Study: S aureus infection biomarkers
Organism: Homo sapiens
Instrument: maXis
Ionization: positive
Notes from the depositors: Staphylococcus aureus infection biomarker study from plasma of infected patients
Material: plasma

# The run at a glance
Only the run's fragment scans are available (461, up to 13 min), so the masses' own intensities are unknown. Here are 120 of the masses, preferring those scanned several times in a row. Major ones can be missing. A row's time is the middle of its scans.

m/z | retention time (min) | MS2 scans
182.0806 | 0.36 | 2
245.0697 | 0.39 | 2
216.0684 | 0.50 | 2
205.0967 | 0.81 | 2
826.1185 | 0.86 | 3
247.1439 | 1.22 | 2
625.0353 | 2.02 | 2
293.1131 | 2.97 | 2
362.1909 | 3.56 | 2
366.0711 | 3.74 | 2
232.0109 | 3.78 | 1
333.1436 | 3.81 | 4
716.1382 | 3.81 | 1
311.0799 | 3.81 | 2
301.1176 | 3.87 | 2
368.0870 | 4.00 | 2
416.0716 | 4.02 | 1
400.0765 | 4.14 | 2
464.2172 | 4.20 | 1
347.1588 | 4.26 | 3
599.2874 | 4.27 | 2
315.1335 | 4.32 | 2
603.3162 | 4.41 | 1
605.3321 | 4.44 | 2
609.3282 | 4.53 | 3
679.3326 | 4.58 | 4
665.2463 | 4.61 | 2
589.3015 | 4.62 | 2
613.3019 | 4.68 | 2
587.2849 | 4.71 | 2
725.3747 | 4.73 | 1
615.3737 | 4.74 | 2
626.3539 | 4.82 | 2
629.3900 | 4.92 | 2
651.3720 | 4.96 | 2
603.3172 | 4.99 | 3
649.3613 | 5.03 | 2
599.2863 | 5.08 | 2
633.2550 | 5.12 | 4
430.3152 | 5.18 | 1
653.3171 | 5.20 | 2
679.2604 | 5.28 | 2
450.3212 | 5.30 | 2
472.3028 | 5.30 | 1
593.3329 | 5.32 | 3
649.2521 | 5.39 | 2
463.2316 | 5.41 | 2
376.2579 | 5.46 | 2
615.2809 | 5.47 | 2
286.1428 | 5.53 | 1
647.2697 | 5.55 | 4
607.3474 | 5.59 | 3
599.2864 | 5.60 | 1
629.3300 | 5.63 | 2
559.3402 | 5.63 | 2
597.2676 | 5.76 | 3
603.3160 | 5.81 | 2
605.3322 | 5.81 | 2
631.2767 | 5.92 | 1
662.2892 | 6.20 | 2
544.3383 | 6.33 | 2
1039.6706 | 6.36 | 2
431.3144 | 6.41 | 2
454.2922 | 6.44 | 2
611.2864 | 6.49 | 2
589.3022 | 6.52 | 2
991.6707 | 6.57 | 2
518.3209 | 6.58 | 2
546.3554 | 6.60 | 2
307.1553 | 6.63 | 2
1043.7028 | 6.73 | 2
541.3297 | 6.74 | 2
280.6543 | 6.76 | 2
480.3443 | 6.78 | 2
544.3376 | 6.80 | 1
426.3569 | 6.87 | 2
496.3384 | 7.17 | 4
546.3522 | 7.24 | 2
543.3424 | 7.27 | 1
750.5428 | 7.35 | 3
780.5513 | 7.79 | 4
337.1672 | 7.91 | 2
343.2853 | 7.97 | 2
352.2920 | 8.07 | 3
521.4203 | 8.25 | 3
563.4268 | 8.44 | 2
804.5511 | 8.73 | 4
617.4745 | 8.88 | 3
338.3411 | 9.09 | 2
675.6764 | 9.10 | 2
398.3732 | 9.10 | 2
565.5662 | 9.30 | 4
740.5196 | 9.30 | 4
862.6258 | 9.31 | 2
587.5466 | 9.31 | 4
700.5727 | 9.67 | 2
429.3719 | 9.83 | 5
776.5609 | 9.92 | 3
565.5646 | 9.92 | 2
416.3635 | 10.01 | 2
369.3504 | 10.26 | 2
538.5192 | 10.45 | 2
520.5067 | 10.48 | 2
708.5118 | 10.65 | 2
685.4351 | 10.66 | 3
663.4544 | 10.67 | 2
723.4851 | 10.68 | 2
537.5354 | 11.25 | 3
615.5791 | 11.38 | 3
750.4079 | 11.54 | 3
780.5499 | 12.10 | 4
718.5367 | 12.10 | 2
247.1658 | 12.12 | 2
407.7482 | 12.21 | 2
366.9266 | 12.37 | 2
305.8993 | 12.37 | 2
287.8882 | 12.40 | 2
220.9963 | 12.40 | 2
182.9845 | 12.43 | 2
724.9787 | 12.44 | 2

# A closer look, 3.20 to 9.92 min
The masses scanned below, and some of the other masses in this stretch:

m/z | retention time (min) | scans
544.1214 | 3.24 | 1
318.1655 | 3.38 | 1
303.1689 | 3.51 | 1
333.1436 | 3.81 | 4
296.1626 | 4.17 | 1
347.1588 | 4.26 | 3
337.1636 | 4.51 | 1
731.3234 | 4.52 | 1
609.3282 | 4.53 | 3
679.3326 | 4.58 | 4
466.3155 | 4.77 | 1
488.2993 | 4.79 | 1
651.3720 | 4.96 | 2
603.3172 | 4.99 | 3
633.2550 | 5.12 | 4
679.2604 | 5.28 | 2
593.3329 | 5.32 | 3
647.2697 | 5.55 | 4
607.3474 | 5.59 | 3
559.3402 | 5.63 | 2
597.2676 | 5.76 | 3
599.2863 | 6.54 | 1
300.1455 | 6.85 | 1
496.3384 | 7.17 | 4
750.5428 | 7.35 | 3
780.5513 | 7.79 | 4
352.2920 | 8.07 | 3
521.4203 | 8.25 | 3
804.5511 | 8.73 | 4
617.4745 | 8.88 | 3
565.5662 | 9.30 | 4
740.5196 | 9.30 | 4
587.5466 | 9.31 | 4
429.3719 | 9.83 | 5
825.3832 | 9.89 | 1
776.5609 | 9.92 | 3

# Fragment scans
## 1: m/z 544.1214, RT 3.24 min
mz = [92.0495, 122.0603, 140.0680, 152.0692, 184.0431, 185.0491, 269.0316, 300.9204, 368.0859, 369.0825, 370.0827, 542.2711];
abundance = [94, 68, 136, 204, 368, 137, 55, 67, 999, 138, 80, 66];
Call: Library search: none. No confident formula. Low-mass fragments fit 122.0603 C7H8NO+, 92.0495 C6H6N+.

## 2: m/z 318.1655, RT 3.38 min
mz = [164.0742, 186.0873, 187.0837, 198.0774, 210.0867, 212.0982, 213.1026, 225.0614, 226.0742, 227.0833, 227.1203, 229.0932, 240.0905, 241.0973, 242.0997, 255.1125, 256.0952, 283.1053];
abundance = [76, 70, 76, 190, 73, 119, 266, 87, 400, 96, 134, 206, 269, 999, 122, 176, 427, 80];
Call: Reads as calcium adduct ion (CaC13H30N2O2S+). Confidence 0.60.

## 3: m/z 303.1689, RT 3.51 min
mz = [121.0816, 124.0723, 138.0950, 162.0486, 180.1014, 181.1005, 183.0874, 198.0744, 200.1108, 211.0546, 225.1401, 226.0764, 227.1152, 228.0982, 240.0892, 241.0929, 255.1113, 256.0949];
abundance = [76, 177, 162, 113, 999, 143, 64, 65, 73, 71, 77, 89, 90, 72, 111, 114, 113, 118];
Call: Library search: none. Candidate ion formulas, none certain: C17H23N2O3+ 0.11.

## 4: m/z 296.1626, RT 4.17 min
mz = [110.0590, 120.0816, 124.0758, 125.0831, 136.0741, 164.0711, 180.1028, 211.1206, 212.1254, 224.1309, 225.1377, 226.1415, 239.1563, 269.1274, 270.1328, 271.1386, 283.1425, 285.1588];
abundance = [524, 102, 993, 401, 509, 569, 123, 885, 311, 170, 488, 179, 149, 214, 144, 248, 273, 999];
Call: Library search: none. No confident formula. Low-mass fragments fit 124.0758 C7H10NO+.

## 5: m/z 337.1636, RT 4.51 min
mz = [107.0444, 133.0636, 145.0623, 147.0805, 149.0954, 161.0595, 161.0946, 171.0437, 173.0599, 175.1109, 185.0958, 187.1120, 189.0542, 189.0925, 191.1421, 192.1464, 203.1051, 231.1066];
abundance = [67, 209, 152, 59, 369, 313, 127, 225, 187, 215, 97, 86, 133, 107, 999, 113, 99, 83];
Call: Ion C18H25O6+, likely [M+H]+ of C18H24O6; structure open. Confidence 0.84.
Peak assignments: 203.1051 C13H15O2+ (loss of C5H10O4); 191.1421 C13H19O+ (loss of C5H6O5); 189.0542 C11H9O3+ (loss of C7H16O3); 187.1120 C13H15O+ (loss of C5H10O5); 185.0958 C13H13O+ (loss of C5H12O5); 175.1109 C12H15O+ (loss of C6H10O5); 173.0599 C11H9O2+ (loss of C7H16O4); 171.0437 C11H7O2+; 161.0946 C11H13O+ (loss of C7H12O5); 161.0595 C10H9O2+ (loss of C8H16O4); 149.0954 C10H13O+ (loss of C8H12O5); 147.0805 C10H11O+ (loss of C8H14O5); 133.0636 C9H9O+

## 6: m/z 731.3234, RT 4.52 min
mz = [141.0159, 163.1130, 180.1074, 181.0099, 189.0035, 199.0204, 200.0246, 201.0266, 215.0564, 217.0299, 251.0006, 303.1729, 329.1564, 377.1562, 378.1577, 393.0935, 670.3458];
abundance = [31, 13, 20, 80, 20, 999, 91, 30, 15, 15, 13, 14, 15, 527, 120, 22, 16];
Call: Best ion formula, uncertain: C36H52NaO14+. Confidence 0.79.
Peak assignments: 199.0204 C6H8NaO6+; 181.0099 C6H6NaO5+

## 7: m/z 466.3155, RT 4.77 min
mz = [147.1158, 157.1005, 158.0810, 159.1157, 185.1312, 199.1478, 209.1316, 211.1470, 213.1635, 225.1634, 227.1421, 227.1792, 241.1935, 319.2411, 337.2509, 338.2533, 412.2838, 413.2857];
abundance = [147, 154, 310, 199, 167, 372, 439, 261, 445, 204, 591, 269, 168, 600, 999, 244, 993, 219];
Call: glycocholic acid, C26H43NO6, [M+H]+, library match (level 2). SMILES N(CC(=O)O)C(=O)CCC(C)C1CCC2C3C(O)CC4CC(O)CCC4(C)C3CC(O)C12C. (Lipids and lipid-like molecules > Steroids and steroid derivatives).
Peak assignments: 412.2838 C26H38NO3+ (loss of 3 H2O); 337.2509 C24H33O+; 319.2411 C24H31+; 241.1935 C18H25+; 227.1792 C17H23+; 227.1421 C16H19O+; 225.1634 C17H21+; 213.1635 C16H21+; 211.1470 C16H19+; 209.1316 C16H17+; 199.1478 C15H19+; 185.1312 C14H17+; 159.1157 C12H15+; 158.0810 C7H12NO3+ (*C(C)CCC(=O)NCC(=O)O); 157.1005 C12H13+; 147.1158 C11H15+

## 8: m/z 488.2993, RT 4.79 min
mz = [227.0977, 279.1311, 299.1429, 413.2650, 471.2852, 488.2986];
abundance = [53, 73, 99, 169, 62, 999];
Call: Comes out with scan 7, and the two masses fit one molecule, C26H43NO6, as [M+H]+ there and [M+Na]+ here. The ion is then C26H43NNaO6+.

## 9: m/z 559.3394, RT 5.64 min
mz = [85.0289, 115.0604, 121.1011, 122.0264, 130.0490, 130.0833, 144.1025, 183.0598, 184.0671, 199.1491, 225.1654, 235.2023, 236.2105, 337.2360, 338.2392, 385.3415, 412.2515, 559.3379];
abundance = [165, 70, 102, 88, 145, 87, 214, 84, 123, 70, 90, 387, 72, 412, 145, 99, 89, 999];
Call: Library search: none. No confident formula. Low-mass fragments fit 144.1025 C7H14NO2+, 130.0490 C5H8NO3+, 121.1011 C9H13+, 85.0289 C4H5O2+.

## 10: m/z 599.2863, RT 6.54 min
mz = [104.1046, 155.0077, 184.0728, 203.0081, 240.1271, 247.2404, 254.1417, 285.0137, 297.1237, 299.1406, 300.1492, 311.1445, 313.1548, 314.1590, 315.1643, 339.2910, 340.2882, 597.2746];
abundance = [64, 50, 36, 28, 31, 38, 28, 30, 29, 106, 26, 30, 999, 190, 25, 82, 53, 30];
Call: Ion C34H39N4O6+, likely [M+H]+ of C34H38N4O6; structure open. Confidence 0.88. Likely class: Tetrapyrroles and derivatives.
Peak assignments: 313.1548 C18H21N2O3+; 155.0077 C5H3N2O4+
Ranked candidates for C34H38N4O6 [M+H]+: C=CC1=C(C)C(=Cc2[nH]c(Cc3[nH]c(C=C4NC(=O)C(C)=C4C=C)c(C)c3CCC(=O)O)c(CCC(=O)OC)c2C)NC1=O 21%; C=CC1=C(C)C(=Cc2[nH]c(Cc3[nH]c(C=C4NC(=O)C(C)=C4C=C)c(C)c3CCC(=O)OC)c(CCC(=O)O)c2C)NC1=O 7%; C=CC1=C(C)C(=O)NC1=Cc1[nH]c(Cc2[nH]c(C=C3NC(=O)C(C)=C3C=C)c(C)c2CCC(=O)OC)c(CCC(=O)O)c1C 7%; COc1cc(-c2ccc(N(C)CCN(C)c3ccc(-c4cc(OC)c(C(C)=O)c(OC)c4)nc3)cn2)cc(OC)c1C(C)=O 6%; C=CC1=C(C)C(=Cc2[nH]c(Cc3[nH]c(C=C4NC(=O)C(C=C)=C4C)c(C)c3CCC(=O)OC)c(CCC(=O)O)c2C)NC1=O 4%; not listed 55%

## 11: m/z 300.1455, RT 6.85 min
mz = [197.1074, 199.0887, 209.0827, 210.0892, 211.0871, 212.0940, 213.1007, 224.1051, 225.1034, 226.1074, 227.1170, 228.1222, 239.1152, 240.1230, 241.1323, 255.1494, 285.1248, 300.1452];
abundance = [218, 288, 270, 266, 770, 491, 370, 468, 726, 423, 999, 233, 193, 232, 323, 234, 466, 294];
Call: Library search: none. No confident formula. Precursor loses C2H4O2 to 240.1230, C3H9NO2 to 209.0827.

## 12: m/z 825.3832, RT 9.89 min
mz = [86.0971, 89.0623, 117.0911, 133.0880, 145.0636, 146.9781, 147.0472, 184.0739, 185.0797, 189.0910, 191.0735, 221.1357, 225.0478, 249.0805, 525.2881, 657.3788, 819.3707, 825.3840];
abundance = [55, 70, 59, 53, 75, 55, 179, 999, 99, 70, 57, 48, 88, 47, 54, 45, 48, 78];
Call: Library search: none. No confident formula. Low-mass fragments fit 117.0911 C6H13O2+, 86.0971 C5H12N+.

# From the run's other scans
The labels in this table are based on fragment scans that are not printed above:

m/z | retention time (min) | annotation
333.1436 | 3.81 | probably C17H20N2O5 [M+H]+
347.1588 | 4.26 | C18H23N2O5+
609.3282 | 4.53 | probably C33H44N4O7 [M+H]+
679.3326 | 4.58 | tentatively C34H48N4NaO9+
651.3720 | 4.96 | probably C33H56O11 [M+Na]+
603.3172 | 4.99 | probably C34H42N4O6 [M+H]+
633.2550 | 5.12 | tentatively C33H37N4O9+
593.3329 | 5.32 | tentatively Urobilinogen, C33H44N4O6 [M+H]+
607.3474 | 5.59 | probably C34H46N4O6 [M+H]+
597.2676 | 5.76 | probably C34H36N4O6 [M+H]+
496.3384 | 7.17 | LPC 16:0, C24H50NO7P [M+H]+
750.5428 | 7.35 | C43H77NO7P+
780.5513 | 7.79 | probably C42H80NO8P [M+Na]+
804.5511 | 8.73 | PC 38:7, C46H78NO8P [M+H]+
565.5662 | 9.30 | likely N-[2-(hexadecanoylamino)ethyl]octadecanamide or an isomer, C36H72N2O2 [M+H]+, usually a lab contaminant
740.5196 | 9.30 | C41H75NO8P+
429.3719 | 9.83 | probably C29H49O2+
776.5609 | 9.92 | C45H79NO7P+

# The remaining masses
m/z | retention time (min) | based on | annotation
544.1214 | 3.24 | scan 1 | unknown
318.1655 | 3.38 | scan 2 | probably a calcium adduct ion
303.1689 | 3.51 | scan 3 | unknown
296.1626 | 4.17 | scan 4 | unknown
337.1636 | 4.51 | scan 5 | probably C18H24O6 [M+H]+
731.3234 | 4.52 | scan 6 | tentatively C36H52NaO14+
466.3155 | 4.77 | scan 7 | putatively glycocholic acid, C26H43NO6 [M+H]+
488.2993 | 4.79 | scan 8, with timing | probably [M+Na]+ of the molecule that gives 466.3155 (putatively glycocholic acid)
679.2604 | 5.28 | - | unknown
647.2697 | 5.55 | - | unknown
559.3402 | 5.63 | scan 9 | unknown
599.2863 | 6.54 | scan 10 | probably C34H38N4O6 [M+H]+
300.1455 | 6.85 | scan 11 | unknown
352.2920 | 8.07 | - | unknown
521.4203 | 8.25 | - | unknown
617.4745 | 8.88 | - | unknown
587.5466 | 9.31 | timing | probably [M+Na]+ of the molecule that gives 565.5662 (likely N-[2-(hexadecanoylamino)ethyl]octadecanamide or an isomer), usually a lab contaminant
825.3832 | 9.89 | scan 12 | unknown

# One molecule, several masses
- At 4.77 min, 2 masses probably come from one molecule, putatively glycocholic acid (C26H43NO6): 466.3155 [M+H]+ and 488.2993 [M+Na]+.
- At 9.30 min, 2 masses probably come from one molecule, likely N-[2-(hexadecanoylamino)ethyl]octadecanamide or an isomer (C36H72N2O2), usually a lab contaminant: 565.5662 [M+H]+ and 587.5466 [M+Na]+.